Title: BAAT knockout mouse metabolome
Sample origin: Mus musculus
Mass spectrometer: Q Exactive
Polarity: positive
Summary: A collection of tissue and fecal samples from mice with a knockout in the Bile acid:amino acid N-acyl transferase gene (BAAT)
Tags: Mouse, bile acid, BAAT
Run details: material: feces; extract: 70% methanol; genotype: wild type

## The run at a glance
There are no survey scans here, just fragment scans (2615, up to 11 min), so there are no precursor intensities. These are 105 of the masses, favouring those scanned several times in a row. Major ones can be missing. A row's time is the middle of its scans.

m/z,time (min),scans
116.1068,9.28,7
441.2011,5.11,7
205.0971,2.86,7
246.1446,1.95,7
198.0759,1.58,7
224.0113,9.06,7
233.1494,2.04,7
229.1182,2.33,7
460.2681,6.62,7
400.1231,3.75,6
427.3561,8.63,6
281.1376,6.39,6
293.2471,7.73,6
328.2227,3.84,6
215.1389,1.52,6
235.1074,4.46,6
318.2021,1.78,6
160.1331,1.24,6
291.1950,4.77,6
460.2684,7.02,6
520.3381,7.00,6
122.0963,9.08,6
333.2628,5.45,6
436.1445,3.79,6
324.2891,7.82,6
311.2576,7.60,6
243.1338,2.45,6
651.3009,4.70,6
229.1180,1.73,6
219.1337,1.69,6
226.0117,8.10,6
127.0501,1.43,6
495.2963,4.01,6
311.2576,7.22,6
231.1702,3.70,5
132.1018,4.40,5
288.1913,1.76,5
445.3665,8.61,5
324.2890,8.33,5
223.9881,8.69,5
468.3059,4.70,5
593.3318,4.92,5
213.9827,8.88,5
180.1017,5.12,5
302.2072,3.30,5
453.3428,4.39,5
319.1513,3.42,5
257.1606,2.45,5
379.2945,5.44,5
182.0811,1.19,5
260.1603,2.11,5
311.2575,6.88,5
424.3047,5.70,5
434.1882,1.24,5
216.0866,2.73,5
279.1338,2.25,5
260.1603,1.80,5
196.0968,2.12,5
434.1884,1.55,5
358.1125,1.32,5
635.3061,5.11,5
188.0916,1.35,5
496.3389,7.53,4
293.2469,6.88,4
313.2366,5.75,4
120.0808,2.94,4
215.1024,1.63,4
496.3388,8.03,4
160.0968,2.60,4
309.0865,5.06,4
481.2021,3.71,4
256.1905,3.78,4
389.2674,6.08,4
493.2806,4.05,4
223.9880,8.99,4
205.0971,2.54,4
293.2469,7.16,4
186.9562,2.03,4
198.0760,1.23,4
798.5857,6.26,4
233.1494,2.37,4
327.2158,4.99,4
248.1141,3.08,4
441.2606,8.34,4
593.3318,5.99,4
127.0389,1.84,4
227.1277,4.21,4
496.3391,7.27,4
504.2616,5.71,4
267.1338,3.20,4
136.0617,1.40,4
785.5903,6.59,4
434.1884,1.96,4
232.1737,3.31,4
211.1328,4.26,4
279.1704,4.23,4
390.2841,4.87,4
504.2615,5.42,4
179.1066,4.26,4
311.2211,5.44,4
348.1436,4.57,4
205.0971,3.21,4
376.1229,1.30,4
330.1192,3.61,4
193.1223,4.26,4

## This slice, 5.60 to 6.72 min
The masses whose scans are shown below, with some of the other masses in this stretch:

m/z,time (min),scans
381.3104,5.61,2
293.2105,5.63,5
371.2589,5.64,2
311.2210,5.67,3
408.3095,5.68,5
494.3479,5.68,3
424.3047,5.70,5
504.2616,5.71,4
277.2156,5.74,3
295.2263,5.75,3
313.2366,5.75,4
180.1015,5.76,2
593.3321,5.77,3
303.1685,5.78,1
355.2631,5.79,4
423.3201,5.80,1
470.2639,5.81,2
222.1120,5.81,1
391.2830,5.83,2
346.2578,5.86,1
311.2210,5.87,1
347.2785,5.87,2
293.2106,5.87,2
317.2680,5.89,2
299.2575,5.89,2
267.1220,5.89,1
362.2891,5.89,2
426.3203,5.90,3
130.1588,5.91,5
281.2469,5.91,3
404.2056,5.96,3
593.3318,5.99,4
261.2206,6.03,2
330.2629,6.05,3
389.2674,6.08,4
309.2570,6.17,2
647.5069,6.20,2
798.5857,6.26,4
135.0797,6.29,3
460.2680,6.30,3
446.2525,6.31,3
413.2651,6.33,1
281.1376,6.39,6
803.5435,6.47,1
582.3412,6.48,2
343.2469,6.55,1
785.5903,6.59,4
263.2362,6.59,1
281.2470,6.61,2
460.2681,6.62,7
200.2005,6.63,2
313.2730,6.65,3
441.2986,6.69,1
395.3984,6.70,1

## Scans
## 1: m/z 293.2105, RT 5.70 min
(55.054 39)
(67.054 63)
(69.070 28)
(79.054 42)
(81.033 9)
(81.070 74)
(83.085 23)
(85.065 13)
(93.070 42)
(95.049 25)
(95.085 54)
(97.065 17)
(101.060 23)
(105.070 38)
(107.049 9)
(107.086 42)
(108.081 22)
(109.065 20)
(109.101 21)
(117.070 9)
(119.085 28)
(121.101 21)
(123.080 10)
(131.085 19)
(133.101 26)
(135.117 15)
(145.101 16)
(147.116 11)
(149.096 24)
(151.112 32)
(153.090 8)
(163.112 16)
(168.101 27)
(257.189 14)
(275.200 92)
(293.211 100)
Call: Ion formula C18H29O3+; adduct and structure open. Class: Fatty Acyls.
Annotated peaks: m/z 293.211 precursor | m/z 275.200 C18H27O2+ loss of H2O | m/z 257.189 C18H25O+ loss of 2 H2O | m/z 163.112 C11H15O+ loss of C7H14O2 | m/z 153.090 C9H13O2+ loss of C9H16O | m/z 151.112 C10H15O+ loss of C8H14O2 | m/z 149.096 C10H13O+ loss of C8H16O2 | m/z 147.116 C11H15+ loss of C7H14O3 | m/z 145.101 C11H13+ loss of C7H16O3 | m/z 135.117 C10H15+ loss of C8H14O3 | m/z 133.101 C10H13+ loss of C8H16O3 | m/z 131.085 C10H11+ loss of C8H18O3 | m/z 123.080 C8H11O+ loss of C10H18O2 | m/z 121.101 C9H13+ loss of C9H16O3 | m/z 119.085 C9H11+ loss of C9H18O3 | m/z 117.070 C9H9+ loss of C9H20O3 | m/z 109.101 C8H13+ loss of C10H16O3 | m/z 109.065 C7H9O+ loss of C11H20O2 | m/z 107.086 C8H11+ loss of C10H18O3 | m/z 107.049 C7H7O+ loss of C11H22O2 | m/z 105.070 C8H9+ loss of C10H20O3 | m/z 101.060 C5H9O2+ loss of C13H20O | m/z 97.065 C6H9O+ loss of C12H20O2 | m/z 95.085 C7H11+ loss of C11H18O3 | m/z 95.049 C6H7O+ loss of C12H22O2 | m/z 93.070 C7H9+ | m/z 85.065 C5H9O+ | m/z 83.085 C6H11+ | m/z 81.070 C6H9+ | m/z 81.033 C5H5O+ | m/z 79.054 C6H7+ | m/z 69.070 C5H9+ | m/z 67.054 C5H7+ | m/z 55.054 C4H7+

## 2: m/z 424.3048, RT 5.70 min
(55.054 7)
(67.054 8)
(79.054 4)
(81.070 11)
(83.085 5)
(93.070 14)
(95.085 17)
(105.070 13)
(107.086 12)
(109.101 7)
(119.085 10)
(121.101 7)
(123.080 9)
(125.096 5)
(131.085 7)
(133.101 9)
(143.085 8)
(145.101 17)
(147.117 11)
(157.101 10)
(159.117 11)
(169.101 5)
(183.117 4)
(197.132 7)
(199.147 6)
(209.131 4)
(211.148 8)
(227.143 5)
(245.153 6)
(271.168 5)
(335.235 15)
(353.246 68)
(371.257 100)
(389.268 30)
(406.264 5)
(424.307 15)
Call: Level 3: C24H38O5 | [M+NH4]+ | 3-Dehydrocholic acid or isomer | CC(CCC(=O)O)C1CCC2C3C(O)CC4CC(=O)CCC4(C)C3CC(O)C12C. Compound class: Lipids and lipid-like molecules / Steroids and steroid derivatives.
Annotated peaks: m/z 424.307 precursor | m/z 371.257 C24H35O3+ loss of 2 H2O + NH3 | m/z 353.246 C24H33O2+ | m/z 335.235 C24H31O+ | m/z 211.148 C16H19+ | m/z 199.147 C15H19+ | m/z 197.132 C15H17+ | m/z 183.117 C14H15+ | m/z 169.101 C13H13+ | m/z 159.117 C12H15+ | m/z 157.101 C12H13+ | m/z 147.117 C11H15+ | m/z 145.101 C11H13+ | m/z 143.085 C11H11+ | m/z 133.101 C10H13+ | m/z 131.085 C10H11+ | m/z 123.080 C8H11O+ | m/z 121.101 C9H13+ | m/z 119.085 C9H11+ | m/z 107.086 C8H11+ | m/z 105.070 C8H9+ | m/z 95.085 C7H11+ | m/z 93.070 C7H9+ | m/z 81.070 C6H9+ | m/z 79.054 C6H7+ | m/z 67.054 C5H7+ | m/z 55.054 C4H7+

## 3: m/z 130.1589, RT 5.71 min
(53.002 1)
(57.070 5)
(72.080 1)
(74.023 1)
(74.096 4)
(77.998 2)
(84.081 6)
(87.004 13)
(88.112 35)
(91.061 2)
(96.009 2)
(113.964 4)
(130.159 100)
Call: Ion formula C8H20N+; adduct and structure open. Class: Organonitrogen compounds.
Annotated peaks: m/z 130.159 precursor | m/z 88.112 C5H14N+ loss of C3H6 | m/z 74.096 C4H12N+ loss of C4H8 | m/z 57.070 C4H9+ loss of C4H11N

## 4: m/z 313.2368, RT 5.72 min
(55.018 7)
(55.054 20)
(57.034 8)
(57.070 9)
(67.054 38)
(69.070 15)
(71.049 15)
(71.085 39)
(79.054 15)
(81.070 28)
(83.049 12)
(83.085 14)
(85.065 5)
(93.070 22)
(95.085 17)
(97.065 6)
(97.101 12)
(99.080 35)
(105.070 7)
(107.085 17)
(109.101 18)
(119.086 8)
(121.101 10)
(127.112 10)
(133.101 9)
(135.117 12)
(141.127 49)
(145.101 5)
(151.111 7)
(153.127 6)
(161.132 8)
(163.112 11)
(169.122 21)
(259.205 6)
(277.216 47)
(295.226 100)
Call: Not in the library, but it fragments like FA 18:2;O offset by +15.9949 = +O. (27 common, 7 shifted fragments) Ion C18H33O4+, neutral C18H32O4. The link is tentative.
Annotated peaks: m/z 295.226 C18H31O3+ loss of H2O | m/z 277.216 C18H29O2+ loss of 2 H2O | m/z 259.205 C18H27O+ loss of 3 H2O | m/z 169.122 C10H17O2+ loss of C8H16O2 | m/z 163.112 C11H15O+ | m/z 161.132 C12H17+ | m/z 153.127 C10H17O+ loss of C8H16O3 | m/z 151.111 C10H15O+ loss of C8H18O3 | m/z 145.101 C11H13+ | m/z 135.117 C10H15+ loss of C8H18O4 | m/z 133.101 C10H13+ | m/z 127.112 C8H15O+ loss of C10H18O3 | m/z 121.101 C9H13+ loss of C9H20O4 | m/z 119.086 C9H11+ | m/z 109.101 C8H13+ | m/z 107.085 C8H11+ | m/z 105.070 C8H9+ | m/z 99.080 C6H11O+ | m/z 97.101 C7H13+ | m/z 97.065 C6H9O+ | m/z 95.085 C7H11+ | m/z 93.070 C7H9+ | m/z 85.065 C5H9O+ | m/z 83.085 C6H11+ | m/z 83.049 C5H7O+ | m/z 81.070 C6H9+ | m/z 79.054 C6H7+ | m/z 71.085 C5H11+ | m/z 71.049 C4H7O+ | m/z 69.070 C5H9+ | m/z 67.054 C5H7+ | m/z 57.070 C4H9+ | m/z 55.054 C4H7+

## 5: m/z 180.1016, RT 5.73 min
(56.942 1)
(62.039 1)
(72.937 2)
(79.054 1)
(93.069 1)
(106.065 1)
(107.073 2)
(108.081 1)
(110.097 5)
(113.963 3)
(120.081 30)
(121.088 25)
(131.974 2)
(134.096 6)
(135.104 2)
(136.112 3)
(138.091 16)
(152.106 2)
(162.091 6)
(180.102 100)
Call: Ion formula C10H14NO2+; adduct and structure open. Class: Pyridines and derivatives.
Annotated peaks: m/z 180.102 precursor | m/z 162.091 C10H12NO+ loss of H2O | m/z 152.106 C9H14NO+ loss of CO | m/z 138.091 C8H12NO+ loss of C2H2O | m/z 136.112 C9H14N+ loss of CO2 | m/z 134.096 C9H12N+ loss of CH2O2 | m/z 121.088 C8H11N+• | m/z 120.081 C8H10N+ loss of C2H4O2 | m/z 110.097 C7H12N+ loss of C3H2O2

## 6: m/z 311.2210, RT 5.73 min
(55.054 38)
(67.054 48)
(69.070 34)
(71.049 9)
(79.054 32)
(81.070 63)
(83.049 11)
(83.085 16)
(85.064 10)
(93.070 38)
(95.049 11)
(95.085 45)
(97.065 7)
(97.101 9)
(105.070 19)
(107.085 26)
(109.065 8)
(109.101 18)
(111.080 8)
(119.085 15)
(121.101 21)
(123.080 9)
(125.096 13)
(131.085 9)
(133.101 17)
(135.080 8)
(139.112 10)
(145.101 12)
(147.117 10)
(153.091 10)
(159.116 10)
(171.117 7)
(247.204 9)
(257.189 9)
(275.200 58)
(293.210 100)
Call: Ion formula C18H31O4+; adduct and structure open.
Annotated peaks: m/z 293.210 C18H29O3+ loss of H2O | m/z 275.200 C18H27O2+ loss of 2 H2O | m/z 257.189 C18H25O+ loss of 3 H2O | m/z 247.204 C17H27O+ loss of CH2O2 + H2O | m/z 171.117 C13H15+ | m/z 159.116 C12H15+ | m/z 153.091 C9H13O2+ loss of C9H18O2 | m/z 147.117 C11H15+ loss of C7H16O4 | m/z 145.101 C11H13+ | m/z 139.112 C9H15O+ loss of C9H16O3 | m/z 135.080 C9H11O+ loss of C9H20O3 | m/z 133.101 C10H13+ loss of C8H18O4 | m/z 131.085 C10H11+ | m/z 125.096 C8H13O+ loss of C10H18O3 | m/z 123.080 C8H11O+ loss of C10H20O3 | m/z 121.101 C9H13+ loss of C9H18O4 | m/z 119.085 C9H11+ loss of C9H20O4 | m/z 111.080 C7H11O+ | m/z 109.101 C8H13+ | m/z 109.065 C7H9O+ | m/z 107.085 C8H11+ | m/z 105.070 C8H9+ | m/z 97.101 C7H13+ | m/z 97.065 C6H9O+ | m/z 95.085 C7H11+ | m/z 95.049 C6H7O+ | m/z 93.070 C7H9+ | m/z 85.064 C5H9O+ | m/z 83.085 C6H11+ | m/z 83.049 C5H7O+ | m/z 81.070 C6H9+ | m/z 79.054 C6H7+ | m/z 71.049 C4H7O+ | m/z 69.070 C5H9+ | m/z 67.054 C5H7+ | m/z 55.054 C4H7+

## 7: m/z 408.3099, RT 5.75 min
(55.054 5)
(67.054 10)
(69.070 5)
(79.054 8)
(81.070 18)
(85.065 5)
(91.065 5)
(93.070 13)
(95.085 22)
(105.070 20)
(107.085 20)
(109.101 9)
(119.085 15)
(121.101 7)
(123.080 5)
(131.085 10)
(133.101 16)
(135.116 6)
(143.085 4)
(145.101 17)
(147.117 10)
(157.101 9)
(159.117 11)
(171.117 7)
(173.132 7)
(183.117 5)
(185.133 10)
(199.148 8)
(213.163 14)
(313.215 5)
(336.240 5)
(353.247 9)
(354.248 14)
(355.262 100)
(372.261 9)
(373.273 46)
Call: Ion formula C24H42NO4+; adduct and structure open. Class: Steroids and steroid derivatives.
Annotated peaks: m/z 373.273 C24H37O3+ loss of H2O + NH3 | m/z 355.262 C24H35O2+ loss of 2 H2O + NH3 | m/z 313.215 C21H29O2+ | m/z 213.163 C16H21+ | m/z 199.148 C15H19+ | m/z 185.133 C14H17+ | m/z 183.117 C14H15+ | m/z 173.132 C13H17+ | m/z 171.117 C13H15+ | m/z 159.117 C12H15+ | m/z 157.101 C12H13+ | m/z 147.117 C11H15+ | m/z 145.101 C11H13+ | m/z 143.085 C11H11+ | m/z 135.116 C10H15+ | m/z 133.101 C10H13+ | m/z 131.085 C10H11+ | m/z 123.080 C8H11O+ | m/z 121.101 C9H13+ | m/z 119.085 C9H11+ | m/z 109.101 C8H13+ | m/z 107.085 C8H11+ | m/z 105.070 C8H9+ | m/z 95.085 C7H11+ | m/z 93.070 C7H9+ | m/z 85.065 C5H9O+ | m/z 81.070 C6H9+ | m/z 79.054 C6H7+ | m/z 69.070 C5H9+ | m/z 67.054 C5H7+ | m/z 55.054 C4H7+
Ranked candidates for C24H38O4 [M+NH4]+: Apocholic acid, CC(CCC(=O)O)C1CCC2=C3CCC4CC(O)CCC4(C)C3CC(O)C21C 0.37 | 7alpha-hydroxy-3-oxo-5beta-cholan-24-oate, CC(CCC(=O)O)C1CCC2C3C(O)CC4CC(=O)CCC4(C)C3CCC12C 0.07 | none of these 0.56

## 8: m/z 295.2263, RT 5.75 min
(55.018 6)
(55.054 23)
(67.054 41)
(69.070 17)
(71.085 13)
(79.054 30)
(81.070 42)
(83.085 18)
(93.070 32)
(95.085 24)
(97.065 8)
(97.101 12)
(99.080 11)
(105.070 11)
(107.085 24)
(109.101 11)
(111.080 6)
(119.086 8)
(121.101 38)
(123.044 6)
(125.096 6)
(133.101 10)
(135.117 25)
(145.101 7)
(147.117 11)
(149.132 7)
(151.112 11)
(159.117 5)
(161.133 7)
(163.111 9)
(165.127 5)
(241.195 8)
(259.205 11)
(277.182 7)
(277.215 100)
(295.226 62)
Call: Ion formula C18H31O3+; adduct and structure open.
Annotated peaks: m/z 295.226 precursor | m/z 277.215 C18H29O2+ loss of H2O | m/z 259.205 C18H27O+ loss of 2 H2O | m/z 241.195 C18H25+ loss of 3 H2O | m/z 165.127 C11H17O+ loss of C7H14O2 | m/z 163.111 C11H15O+ loss of C7H16O2 | m/z 161.133 C12H17+ loss of C6H14O3 | m/z 159.117 C12H15+ | m/z 151.112 C10H15O+ loss of C8H16O2 | m/z 149.132 C11H17+ loss of C7H14O3 | m/z 147.117 C11H15+ loss of C7H16O3 | m/z 145.101 C11H13+ | m/z 135.117 C10H15+ loss of C8H16O3 | m/z 133.101 C10H13+ loss of C8H18O3 | m/z 125.096 C8H13O+ loss of C10H18O2 | m/z 123.044 C7H7O2+ loss of C11H24O | m/z 121.101 C9H13+ loss of C9H18O3 | m/z 119.086 C9H11+ loss of C9H20O3 | m/z 111.080 C7H11O+ loss of C11H20O2 | m/z 109.101 C8H13+ loss of C10H18O3 | m/z 107.085 C8H11+ loss of C10H20O3 | m/z 105.070 C8H9+ loss of C10H22O3 | m/z 99.080 C6H11O+ loss of C12H20O2 | m/z 97.101 C7H13+ loss of C11H18O3 | m/z 97.065 C6H9O+ loss of C12H22O2 | m/z 95.085 C7H11+ | m/z 93.070 C7H9+ | m/z 83.085 C6H11+ | m/z 81.070 C6H9+ | m/z 79.054 C6H7+ | m/z 71.085 C5H11+ | m/z 69.070 C5H9+ | m/z 67.054 C5H7+ | m/z 55.054 C4H7+ | m/z 55.018 C3H3O+

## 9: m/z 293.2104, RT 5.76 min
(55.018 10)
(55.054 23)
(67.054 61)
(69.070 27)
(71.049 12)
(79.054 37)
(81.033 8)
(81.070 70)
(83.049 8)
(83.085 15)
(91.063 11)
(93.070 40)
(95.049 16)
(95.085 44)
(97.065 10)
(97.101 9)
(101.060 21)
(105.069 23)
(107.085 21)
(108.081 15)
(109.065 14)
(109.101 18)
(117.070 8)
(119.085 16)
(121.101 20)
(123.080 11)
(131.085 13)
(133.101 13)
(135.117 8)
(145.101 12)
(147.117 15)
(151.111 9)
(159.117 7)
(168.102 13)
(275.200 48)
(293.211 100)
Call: Ion formula C18H29O3+; adduct and structure open. Class: Fatty Acyls.
Annotated peaks: m/z 293.211 precursor | m/z 275.200 C18H27O2+ loss of H2O | m/z 159.117 C12H15+ loss of C6H14O3 | m/z 151.111 C10H15O+ loss of C8H14O2 | m/z 147.117 C11H15+ loss of C7H14O3 | m/z 145.101 C11H13+ loss of C7H16O3 | m/z 135.117 C10H15+ loss of C8H14O3 | m/z 133.101 C10H13+ loss of C8H16O3 | m/z 131.085 C10H11+ loss of C8H18O3 | m/z 123.080 C8H11O+ loss of C10H18O2 | m/z 121.101 C9H13+ loss of C9H16O3 | m/z 119.085 C9H11+ loss of C9H18O3 | m/z 117.070 C9H9+ loss of C9H20O3 | m/z 109.101 C8H13+ loss of C10H16O3 | m/z 109.065 C7H9O+ loss of C11H20O2 | m/z 107.085 C8H11+ loss of C10H18O3 | m/z 105.069 C8H9+ loss of C10H20O3 | m/z 101.060 C5H9O2+ loss of C13H20O | m/z 97.101 C7H13+ loss of C11H16O3 | m/z 97.065 C6H9O+ loss of C12H20O2 | m/z 95.085 C7H11+ loss of C11H18O3 | m/z 95.049 C6H7O+ loss of C12H22O2 | m/z 93.070 C7H9+ | m/z 83.085 C6H11+ | m/z 83.049 C5H7O+ | m/z 81.070 C6H9+ | m/z 81.033 C5H5O+ | m/z 79.054 C6H7+ | m/z 71.049 C4H7O+ | m/z 69.070 C5H9+ | m/z 67.054 C5H7+ | m/z 55.054 C4H7+ | m/z 55.018 C3H3O+

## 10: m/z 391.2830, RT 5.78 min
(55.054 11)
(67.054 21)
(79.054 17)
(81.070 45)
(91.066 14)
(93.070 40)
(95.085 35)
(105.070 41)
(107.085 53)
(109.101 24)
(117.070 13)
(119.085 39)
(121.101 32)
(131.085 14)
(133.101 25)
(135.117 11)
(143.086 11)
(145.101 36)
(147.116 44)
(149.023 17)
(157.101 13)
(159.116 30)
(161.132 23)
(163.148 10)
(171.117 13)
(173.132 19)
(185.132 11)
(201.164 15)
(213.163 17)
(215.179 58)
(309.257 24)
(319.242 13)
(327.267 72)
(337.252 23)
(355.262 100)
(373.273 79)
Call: Ion formula C24H39O4+; adduct and structure open.
Annotated peaks: m/z 373.273 C24H37O3+ loss of H2O | m/z 355.262 C24H35O2+ loss of 2 H2O | m/z 337.252 C24H33O+ loss of 3 H2O | m/z 327.267 C23H35O+ loss of CH2O2 + H2O | m/z 319.242 C24H31+ | m/z 309.257 C23H33+ | m/z 215.179 C16H23+ loss of C8H16O4 | m/z 213.163 C16H21+ loss of C8H18O4 | m/z 201.164 C15H21+ loss of C9H18O4 | m/z 185.132 C14H17+ | m/z 173.132 C13H17+ | m/z 171.117 C13H15+ | m/z 163.148 C12H19+ | m/z 161.132 C12H17+ | m/z 159.116 C12H15+ | m/z 157.101 C12H13+ | m/z 149.023 C8H5O3+ | m/z 147.116 C11H15+ | m/z 145.101 C11H13+ | m/z 143.086 C11H11+ | m/z 135.117 C10H15+ | m/z 133.101 C10H13+ | m/z 131.085 C10H11+ | m/z 121.101 C9H13+ | m/z 119.085 C9H11+ | m/z 117.070 C9H9+ | m/z 109.101 C8H13+ | m/z 107.085 C8H11+ | m/z 105.070 C8H9+ | m/z 95.085 C7H11+ | m/z 93.070 C7H9+ | m/z 81.070 C6H9+ | m/z 79.054 C6H7+ | m/z 67.054 C5H7+ | m/z 55.054 C4H7+

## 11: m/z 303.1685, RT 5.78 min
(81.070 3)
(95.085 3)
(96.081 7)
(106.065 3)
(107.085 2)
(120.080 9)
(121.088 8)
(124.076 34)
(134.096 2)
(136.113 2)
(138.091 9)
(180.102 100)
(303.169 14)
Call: Ion formula C17H23N2O3+; adduct and structure open.
Annotated peaks: m/z 303.169 precursor | m/z 180.102 C10H14NO2+ loss of C7H9NO | m/z 138.091 C8H12NO+ loss of C9H11NO2 | m/z 124.076 C7H10NO+ loss of C10H13NO2 | m/z 120.080 C8H10N+ loss of C9H13NO3 | m/z 96.081 C6H10N+

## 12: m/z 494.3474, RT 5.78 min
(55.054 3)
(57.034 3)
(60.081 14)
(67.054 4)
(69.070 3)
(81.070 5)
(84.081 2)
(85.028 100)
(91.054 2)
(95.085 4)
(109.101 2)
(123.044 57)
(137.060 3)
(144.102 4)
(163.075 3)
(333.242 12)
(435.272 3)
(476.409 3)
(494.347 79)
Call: CAR 21:4;O2, C28H47NO6, [M+H]+; acylcarnitine by its class-specific fragments.
Annotated peaks: m/z 494.347 precursor | m/z 333.242 C21H33O3+ loss of C7H15NO3 | m/z 144.102 C7H14NO2+ | m/z 123.044 C7H7O2+ | m/z 95.085 C7H11+ | m/z 85.028 C4H5O2+ | m/z 81.070 C6H9+ | m/z 60.081 C3H10N+

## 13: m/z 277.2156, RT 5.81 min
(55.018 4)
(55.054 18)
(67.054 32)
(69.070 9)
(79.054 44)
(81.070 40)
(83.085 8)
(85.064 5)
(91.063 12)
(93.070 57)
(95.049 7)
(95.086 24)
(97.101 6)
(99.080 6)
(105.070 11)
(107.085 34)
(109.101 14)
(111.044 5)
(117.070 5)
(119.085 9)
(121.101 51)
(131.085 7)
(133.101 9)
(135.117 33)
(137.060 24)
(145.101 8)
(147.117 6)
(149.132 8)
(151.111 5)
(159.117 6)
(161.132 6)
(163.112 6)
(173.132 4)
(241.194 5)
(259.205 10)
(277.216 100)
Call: Ion formula C18H29O2+; adduct and structure open. Class: Fatty Acyls.
Annotated peaks: m/z 277.216 precursor | m/z 259.205 C18H27O+ loss of H2O | m/z 241.194 C18H25+ loss of 2 H2O | m/z 173.132 C13H17+ loss of C5H12O2 | m/z 163.112 C11H15O+ loss of C7H14O | m/z 161.132 C12H17+ loss of C6H12O2 | m/z 159.117 C12H15+ loss of C6H14O2 | m/z 151.111 C10H15O+ loss of C8H14O | m/z 149.132 C11H17+ loss of C7H12O2 | m/z 147.117 C11H15+ loss of C7H14O2 | m/z 145.101 C11H13+ loss of C7H16O2 | m/z 137.060 C8H9O2+ loss of C10H20 | m/z 135.117 C10H15+ loss of C8H14O2 | m/z 133.101 C10H13+ loss of C8H16O2 | m/z 131.085 C10H11+ loss of C8H18O2 | m/z 121.101 C9H13+ loss of C9H16O2 | m/z 119.085 C9H11+ loss of C9H18O2 | m/z 117.070 C9H9+ loss of C9H20O2 | m/z 111.044 C6H7O2+ loss of C12H22 | m/z 109.101 C8H13+ loss of C10H16O2 | m/z 107.085 C8H11+ loss of C10H18O2 | m/z 105.070 C8H9+ loss of C10H20O2 | m/z 99.080 C6H11O+ loss of C12H18O | m/z 97.101 C7H13+ loss of C11H16O2 | m/z 95.086 C7H11+ loss of C11H18O2 | m/z 95.049 C6H7O+ loss of C12H22O | m/z 93.070 C7H9+ loss of C11H20O2 | m/z 85.064 C5H9O+ loss of C13H20O | m/z 83.085 C6H11+ loss of C12H18O2 | m/z 81.070 C6H9+ loss of C12H20O2 | m/z 79.054 C6H7+ loss of C12H22O2 | m/z 69.070 C5H9+ | m/z 67.054 C5H7+ | m/z 55.054 C4H7+ | m/z 55.018 C3H3O+

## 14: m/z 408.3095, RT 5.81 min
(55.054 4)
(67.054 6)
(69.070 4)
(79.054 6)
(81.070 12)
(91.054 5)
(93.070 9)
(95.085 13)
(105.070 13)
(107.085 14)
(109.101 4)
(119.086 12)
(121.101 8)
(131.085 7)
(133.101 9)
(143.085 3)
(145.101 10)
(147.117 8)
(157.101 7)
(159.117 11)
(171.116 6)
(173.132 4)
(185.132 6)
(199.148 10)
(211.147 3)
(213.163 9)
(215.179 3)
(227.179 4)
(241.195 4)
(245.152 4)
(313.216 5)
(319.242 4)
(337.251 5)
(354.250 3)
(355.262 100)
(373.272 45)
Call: Ion formula C24H42NO4+; adduct and structure open. Class: Steroids and steroid derivatives.
Annotated peaks: m/z 373.272 C24H37O3+ loss of H2O + NH3 | m/z 355.262 C24H35O2+ loss of 2 H2O + NH3 | m/z 337.251 C24H33O+ | m/z 313.216 C21H29O2+ | m/z 213.163 C16H21+ | m/z 199.148 C15H19+ | m/z 185.132 C14H17+ | m/z 171.116 C13H15+ | m/z 159.117 C12H15+ | m/z 157.101 C12H13+ | m/z 147.117 C11H15+ | m/z 145.101 C11H13+ | m/z 133.101 C10H13+ | m/z 131.085 C10H11+ | m/z 121.101 C9H13+ | m/z 119.086 C9H11+ | m/z 109.101 C8H13+ | m/z 107.085 C8H11+ | m/z 105.070 C8H9+ | m/z 95.085 C7H11+ | m/z 93.070 C7H9+ | m/z 91.054 C7H7+ | m/z 81.070 C6H9+ | m/z 79.054 C6H7+ | m/z 67.054 C5H7+
Ranked candidates for C24H38O4 [M+NH4]+: Apocholic acid, CC(CCC(=O)O)C1CCC2=C3CCC4CC(O)CCC4(C)C3CC(O)C21C 0.37 | 7alpha-hydroxy-3-oxo-5beta-cholan-24-oate, CC(CCC(=O)O)C1CCC2C3C(O)CC4CC(=O)CCC4(C)C3CCC12C 0.07 | none of these 0.56

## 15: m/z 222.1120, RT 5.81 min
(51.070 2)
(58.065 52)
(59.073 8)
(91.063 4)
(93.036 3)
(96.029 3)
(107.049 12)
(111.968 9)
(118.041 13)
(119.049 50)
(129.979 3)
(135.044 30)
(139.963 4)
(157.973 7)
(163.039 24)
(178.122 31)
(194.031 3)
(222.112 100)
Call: Ion formula C12H16NO3+; adduct and structure open.
Annotated peaks: m/z 222.112 precursor | m/z 178.122 C11H16NO+ loss of CO2 | m/z 163.039 C9H7O3+ loss of C3H9N | m/z 135.044 C8H7O2+ loss of C4H9NO | m/z 119.049 C8H7O+ loss of C4H9NO2 | m/z 118.041 C8H6O+• | m/z 107.049 C7H7O+ loss of C5H9NO2 | m/z 58.065 C3H8N+ loss of C9H8O3

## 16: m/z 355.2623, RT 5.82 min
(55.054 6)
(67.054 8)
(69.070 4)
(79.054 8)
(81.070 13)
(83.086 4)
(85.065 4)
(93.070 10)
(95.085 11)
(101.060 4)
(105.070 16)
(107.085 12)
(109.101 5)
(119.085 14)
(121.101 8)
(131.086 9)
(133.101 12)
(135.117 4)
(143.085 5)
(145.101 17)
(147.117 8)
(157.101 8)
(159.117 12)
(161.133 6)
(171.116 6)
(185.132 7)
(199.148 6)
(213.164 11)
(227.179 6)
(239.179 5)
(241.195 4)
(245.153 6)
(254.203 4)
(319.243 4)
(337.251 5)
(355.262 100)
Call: Ion formula C24H35O2+; adduct and structure open. Class: Steroids and steroid derivatives. May be an in-source fragment.
Annotated peaks: m/z 355.262 precursor | m/z 337.251 C24H33O+ loss of H2O | m/z 319.243 C24H31+ loss of 2 H2O | m/z 254.203 C19H26+• | m/z 245.153 C16H21O2+ loss of C8H14 | m/z 241.195 C18H25+ loss of C6H10O2 | m/z 239.179 C18H23+ loss of C6H12O2 | m/z 227.179 C17H23+ loss of C7H12O2 | m/z 213.164 C16H21+ loss of C8H14O2 | m/z 199.148 C15H19+ loss of C9H16O2 | m/z 185.132 C14H17+ loss of C10H18O2 | m/z 171.116 C13H15+ loss of C11H20O2 | m/z 161.133 C12H17+ loss of C12H18O2 | m/z 159.117 C12H15+ loss of C12H20O2 | m/z 157.101 C12H13+ loss of C12H22O2 | m/z 147.117 C11H15+ | m/z 145.101 C11H13+ | m/z 143.085 C11H11+ | m/z 135.117 C10H15+ | m/z 133.101 C10H13+ | m/z 131.086 C10H11+ | m/z 121.101 C9H13+ | m/z 119.085 C9H11+ | m/z 109.101 C8H13+ | m/z 107.085 C8H11+ | m/z 105.070 C8H9+ | m/z 101.060 C5H9O2+ | m/z 95.085 C7H11+ | m/z 93.070 C7H9+ | m/z 85.065 C5H9O+ | m/z 83.086 C6H11+ | m/z 81.070 C6H9+ | m/z 79.054 C6H7+ | m/z 69.070 C5H9+ | m/z 67.054 C5H7+ | m/z 55.054 C4H7+

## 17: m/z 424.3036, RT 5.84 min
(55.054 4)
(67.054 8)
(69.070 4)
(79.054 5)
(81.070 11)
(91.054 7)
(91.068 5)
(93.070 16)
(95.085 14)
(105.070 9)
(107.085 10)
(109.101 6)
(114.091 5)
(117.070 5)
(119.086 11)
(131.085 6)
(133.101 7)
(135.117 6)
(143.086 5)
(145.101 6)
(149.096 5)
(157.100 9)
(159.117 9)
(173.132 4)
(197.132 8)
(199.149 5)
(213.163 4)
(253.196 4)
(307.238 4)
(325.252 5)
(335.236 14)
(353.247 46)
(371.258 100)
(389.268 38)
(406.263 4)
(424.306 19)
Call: Tentative composition C24H42NO5+.
Annotated peaks: m/z 424.306 precursor | m/z 389.268 C24H37O4+ loss of H2O + NH3 | m/z 371.258 C24H35O3+ loss of 2 H2O + NH3 | m/z 353.247 C24H33O2+ | m/z 335.236 C24H31O+ | m/z 325.252 C23H33O+ | m/z 213.163 C16H21+ | m/z 199.149 C15H19+ | m/z 197.132 C15H17+ | m/z 159.117 C12H15+ | m/z 157.100 C12H13+ | m/z 149.096 C10H13O+ | m/z 145.101 C11H13+ | m/z 143.086 C11H11+ | m/z 135.117 C10H15+ | m/z 133.101 C10H13+ | m/z 131.085 C10H11+ | m/z 119.086 C9H11+ | m/z 117.070 C9H9+ | m/z 109.101 C8H13+ | m/z 107.085 C8H11+ | m/z 105.070 C8H9+ | m/z 95.085 C7H11+ | m/z 93.070 C7H9+ | m/z 91.054 C7H7+ | m/z 81.070 C6H9+ | m/z 79.054 C6H7+ | m/z 69.070 C5H9+ | m/z 67.054 C5H7+ | m/z 55.054 C4H7+

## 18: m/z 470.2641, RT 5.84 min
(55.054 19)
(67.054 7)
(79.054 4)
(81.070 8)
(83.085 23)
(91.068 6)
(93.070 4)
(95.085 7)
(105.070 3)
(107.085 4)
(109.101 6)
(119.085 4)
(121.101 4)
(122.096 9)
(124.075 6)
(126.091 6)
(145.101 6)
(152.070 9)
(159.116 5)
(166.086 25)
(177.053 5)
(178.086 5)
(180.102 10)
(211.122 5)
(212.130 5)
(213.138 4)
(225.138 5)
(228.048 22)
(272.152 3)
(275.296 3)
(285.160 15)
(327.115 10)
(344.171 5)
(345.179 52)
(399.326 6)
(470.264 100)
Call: Tentative composition C26H36N3O5+. Another ion of the same compound would help confirm this.
Annotated peaks: m/z 470.264 precursor | m/z 345.179 C19H25N2O4+ loss of C7H11NO | m/z 344.171 C19H24N2O4+• | m/z 285.160 C17H21N2O2+ loss of C9H15NO3 | m/z 225.138 C15H17N2+ | m/z 213.138 C14H17N2+ | m/z 212.130 C14H16N2+• | m/z 211.122 C14H15N2+ | m/z 180.102 C10H14NO2+ | m/z 178.086 C10H12NO2+ | m/z 177.053 C10H9O3+ | m/z 166.086 C9H12NO2+ | m/z 159.116 C12H15+ | m/z 152.070 C8H10NO2+ | m/z 145.101 C11H13+ | m/z 126.091 C7H12NO+ | m/z 124.075 C7H10NO+ | m/z 122.096 C8H12N+ | m/z 121.101 C9H13+ | m/z 119.085 C9H11+ | m/z 109.101 C8H13+ | m/z 107.085 C8H11+ | m/z 105.070 C8H9+ | m/z 95.085 C7H11+ | m/z 93.070 C7H9+ | m/z 83.085 C6H11+ | m/z 81.070 C6H9+ | m/z 79.054 C6H7+ | m/z 67.054 C5H7+ | m/z 55.054 C4H7+

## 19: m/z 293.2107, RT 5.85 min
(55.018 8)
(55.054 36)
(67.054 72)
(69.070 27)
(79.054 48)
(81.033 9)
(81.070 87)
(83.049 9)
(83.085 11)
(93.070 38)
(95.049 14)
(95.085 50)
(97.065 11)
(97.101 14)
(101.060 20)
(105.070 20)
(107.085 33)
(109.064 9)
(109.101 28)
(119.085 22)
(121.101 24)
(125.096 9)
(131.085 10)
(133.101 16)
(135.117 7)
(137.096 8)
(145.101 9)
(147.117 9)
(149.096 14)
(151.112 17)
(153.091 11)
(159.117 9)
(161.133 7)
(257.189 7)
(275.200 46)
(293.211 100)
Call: Ion formula C18H29O3+; adduct and structure open. Class: Fatty Acyls.
Annotated peaks: m/z 293.211 precursor | m/z 275.200 C18H27O2+ loss of H2O | m/z 257.189 C18H25O+ loss of 2 H2O | m/z 161.133 C12H17+ loss of C6H12O3 | m/z 159.117 C12H15+ loss of C6H14O3 | m/z 153.091 C9H13O2+ loss of C9H16O | m/z 151.112 C10H15O+ loss of C8H14O2 | m/z 149.096 C10H13O+ loss of C8H16O2 | m/z 147.117 C11H15+ loss of C7H14O3 | m/z 145.101 C11H13+ loss of C7H16O3 | m/z 137.096 C9H13O+ loss of C9H16O2 | m/z 135.117 C10H15+ loss of C8H14O3 | m/z 133.101 C10H13+ loss of C8H16O3 | m/z 131.085 C10H11+ loss of C8H18O3 | m/z 125.096 C8H13O+ loss of C10H16O2 | m/z 121.101 C9H13+ loss of C9H16O3 | m/z 119.085 C9H11+ loss of C9H18O3 | m/z 109.101 C8H13+ loss of C10H16O3 | m/z 109.064 C7H9O+ loss of C11H20O2 | m/z 107.085 C8H11+ loss of C10H18O3 | m/z 105.070 C8H9+ loss of C10H20O3 | m/z 101.060 C5H9O2+ loss of C13H20O | m/z 97.101 C7H13+ loss of C11H16O3 | m/z 97.065 C6H9O+ loss of C12H20O2 | m/z 95.085 C7H11+ loss of C11H18O3 | m/z 95.049 C6H7O+ loss of C12H22O2 | m/z 93.070 C7H9+ | m/z 83.085 C6H11+ | m/z 83.049 C5H7O+ | m/z 81.070 C6H9+ | m/z 81.033 C5H5O+ | m/z 79.054 C6H7+ | m/z 69.070 C5H9+ | m/z 67.054 C5H7+ | m/z 55.054 C4H7+ | m/z 55.018 C3H3O+

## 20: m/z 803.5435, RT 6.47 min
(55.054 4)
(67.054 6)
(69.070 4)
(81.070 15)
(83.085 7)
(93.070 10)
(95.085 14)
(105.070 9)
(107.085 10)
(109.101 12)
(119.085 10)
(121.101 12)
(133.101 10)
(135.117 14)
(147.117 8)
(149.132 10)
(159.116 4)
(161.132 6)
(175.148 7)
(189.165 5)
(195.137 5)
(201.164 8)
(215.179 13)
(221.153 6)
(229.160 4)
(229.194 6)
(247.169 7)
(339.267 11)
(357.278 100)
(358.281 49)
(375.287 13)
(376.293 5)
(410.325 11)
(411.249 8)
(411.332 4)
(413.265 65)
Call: Tentative composition C48H76NaO8+. This scan alone may not settle the call.
Annotated peaks: m/z 413.265 C24H38NaO4+ | m/z 411.249 C24H36NaO4+ | m/z 375.287 C22H40NaO3+ | m/z 357.278 C24H37O2+ | m/z 339.267 C24H35O+ | m/z 247.169 C16H23O2+ | m/z 229.194 C17H25+ | m/z 221.153 C14H21O2+ | m/z 215.179 C16H23+ | m/z 201.164 C15H21+ | m/z 195.137 C12H19O2+ | m/z 175.148 C13H19+ | m/z 161.132 C12H17+ | m/z 149.132 C11H17+ | m/z 147.117 C11H15+ | m/z 135.117 C10H15+ | m/z 133.101 C10H13+ | m/z 121.101 C9H13+ | m/z 119.085 C9H11+ | m/z 109.101 C8H13+ | m/z 107.085 C8H11+ | m/z 105.070 C8H9+ | m/z 95.085 C7H11+ | m/z 93.070 C7H9+ | m/z 83.085 C6H11+ | m/z 81.070 C6H9+ | m/z 67.054 C5H7+

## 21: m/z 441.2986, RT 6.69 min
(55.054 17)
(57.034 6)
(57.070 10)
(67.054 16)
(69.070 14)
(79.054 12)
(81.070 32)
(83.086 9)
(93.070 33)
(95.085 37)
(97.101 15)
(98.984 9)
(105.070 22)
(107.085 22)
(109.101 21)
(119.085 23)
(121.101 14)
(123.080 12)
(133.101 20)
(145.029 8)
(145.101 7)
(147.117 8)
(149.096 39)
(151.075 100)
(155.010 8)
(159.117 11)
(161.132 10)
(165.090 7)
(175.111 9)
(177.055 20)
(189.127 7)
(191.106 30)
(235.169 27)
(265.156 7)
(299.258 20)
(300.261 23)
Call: Tentative composition C28H41O4+.
Annotated peaks: m/z 299.258 C18H35O3+ loss of C10H6O | m/z 235.169 C15H23O2+ | m/z 191.106 C12H15O2+ | m/z 189.127 C13H17O+ | m/z 177.055 C10H9O3+ | m/z 175.111 C12H15O+ | m/z 165.090 C10H13O2+ | m/z 161.132 C12H17+ | m/z 159.117 C12H15+ | m/z 151.075 C9H11O2+ | m/z 149.096 C10H13O+ | m/z 147.117 C11H15+ | m/z 145.101 C11H13+ | m/z 145.029 C9H5O2+ | m/z 133.101 C10H13+ | m/z 123.080 C8H11O+ | m/z 121.101 C9H13+ | m/z 119.085 C9H11+ | m/z 109.101 C8H13+ | m/z 107.085 C8H11+ | m/z 105.070 C8H9+ | m/z 97.101 C7H13+ | m/z 95.085 C7H11+ | m/z 93.070 C7H9+ | m/z 83.086 C6H11+ | m/z 81.070 C6H9+ | m/z 79.054 C6H7+ | m/z 69.070 C5H9+ | m/z 67.054 C5H7+ | m/z 57.070 C4H9+ | m/z 57.034 C3H5O+ | m/z 55.054 C4H7+
Ranked candidates for C28H40O4 [M+H]+: 13'-carboxy-gamma-tocotrienol, CC(=CCCC(C)=CCCC1(C)CCc2cc(O)c(C)c(C)c2O1)CCC=C(C)C(=O)O 0.33 | CC(=CCCC1(C)CCc2cc(O)cc(C)c2O1)CCC=C(C)CC(C)C=C(C)C(=O)O 0.05 | CC(=CCCC(C)=CCCC1(C)CCc2c(C)c(O)cc(C)c2O1)CCC=C(C)C(=O)O 0.03 | none of these 0.59

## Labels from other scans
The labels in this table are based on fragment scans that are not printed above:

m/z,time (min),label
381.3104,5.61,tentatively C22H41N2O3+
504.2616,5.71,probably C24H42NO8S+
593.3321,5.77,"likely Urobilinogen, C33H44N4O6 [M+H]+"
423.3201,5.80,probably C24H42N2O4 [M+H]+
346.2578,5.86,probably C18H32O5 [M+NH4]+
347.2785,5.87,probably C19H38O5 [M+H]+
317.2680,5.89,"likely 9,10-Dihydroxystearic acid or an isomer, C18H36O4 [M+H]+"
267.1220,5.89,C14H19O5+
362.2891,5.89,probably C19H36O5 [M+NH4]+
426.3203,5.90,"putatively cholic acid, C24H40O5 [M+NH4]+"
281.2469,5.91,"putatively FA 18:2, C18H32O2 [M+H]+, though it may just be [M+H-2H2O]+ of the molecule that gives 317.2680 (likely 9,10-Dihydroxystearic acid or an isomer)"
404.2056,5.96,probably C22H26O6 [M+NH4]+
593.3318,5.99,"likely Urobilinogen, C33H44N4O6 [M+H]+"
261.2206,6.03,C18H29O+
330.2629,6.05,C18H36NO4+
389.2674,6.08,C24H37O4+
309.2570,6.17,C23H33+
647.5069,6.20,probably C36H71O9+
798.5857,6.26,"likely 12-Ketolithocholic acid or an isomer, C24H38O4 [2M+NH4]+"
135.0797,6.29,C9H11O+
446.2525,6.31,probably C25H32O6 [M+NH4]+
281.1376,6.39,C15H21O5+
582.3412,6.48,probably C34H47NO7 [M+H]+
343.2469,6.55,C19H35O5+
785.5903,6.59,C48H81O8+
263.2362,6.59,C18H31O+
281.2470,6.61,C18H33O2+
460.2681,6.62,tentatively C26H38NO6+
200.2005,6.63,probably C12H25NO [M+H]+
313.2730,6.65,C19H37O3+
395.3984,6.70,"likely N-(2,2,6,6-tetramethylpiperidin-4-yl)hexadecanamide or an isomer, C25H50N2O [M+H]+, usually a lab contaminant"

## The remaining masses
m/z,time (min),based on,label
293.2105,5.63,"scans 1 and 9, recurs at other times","C18H29O3+ (perhaps background, or a peak's tail)"
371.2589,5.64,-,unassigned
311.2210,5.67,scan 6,C18H31O4+
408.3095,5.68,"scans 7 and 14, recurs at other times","C24H42NO4+ (perhaps background, or a peak's tail)"
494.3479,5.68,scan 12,"CAR 21:4;O2, C28H47NO6 [M+H]+"
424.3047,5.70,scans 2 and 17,"tentatively 3-Dehydrocholic acid or an isomer, C24H38O5 [M+NH4]+"
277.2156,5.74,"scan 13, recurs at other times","C18H29O2+ (perhaps background, or a peak's tail)"
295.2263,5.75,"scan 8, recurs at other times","C18H31O3+ (perhaps background, or a peak's tail)"
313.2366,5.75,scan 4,C18H33O4+
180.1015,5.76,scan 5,C10H14NO2+
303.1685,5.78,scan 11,C17H23N2O3+
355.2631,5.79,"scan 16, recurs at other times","C24H35O2+ (perhaps background, or a peak's tail)"
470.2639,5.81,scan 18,tentatively C26H36N3O5+
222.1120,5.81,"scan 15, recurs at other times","C12H16NO3+ (perhaps background, or a peak's tail)"
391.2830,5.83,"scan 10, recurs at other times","C24H39O4+ (perhaps background, or a peak's tail)"
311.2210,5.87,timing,probably [M+H-H2O]+ of the molecule that gives 346.2578 (C18H32O5)
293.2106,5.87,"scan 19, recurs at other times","C18H29O3+ (perhaps background, or a peak's tail)"
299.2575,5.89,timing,"probably [M+H-H2O]+ of the molecule that gives 317.2680 (likely 9,10-Dihydroxystearic acid or an isomer)"
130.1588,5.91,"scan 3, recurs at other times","C8H20N+ (perhaps background, or a peak's tail)"
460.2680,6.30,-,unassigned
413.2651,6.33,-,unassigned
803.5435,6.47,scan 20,tentatively C48H76NaO8+
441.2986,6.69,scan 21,tentatively C28H41O4+

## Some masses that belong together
- At 5.86 min, 2 masses probably come from one molecule, C18H32O5: 346.2578 [M+NH4]+ and 311.2210 [M+H-H2O]+.
- At 5.89 min, 2 masses probably come from one molecule, likely 9,10-Dihydroxystearic acid or an isomer (C18H36O4): 317.2680 [M+H]+ and 299.2575 [M+H-H2O]+.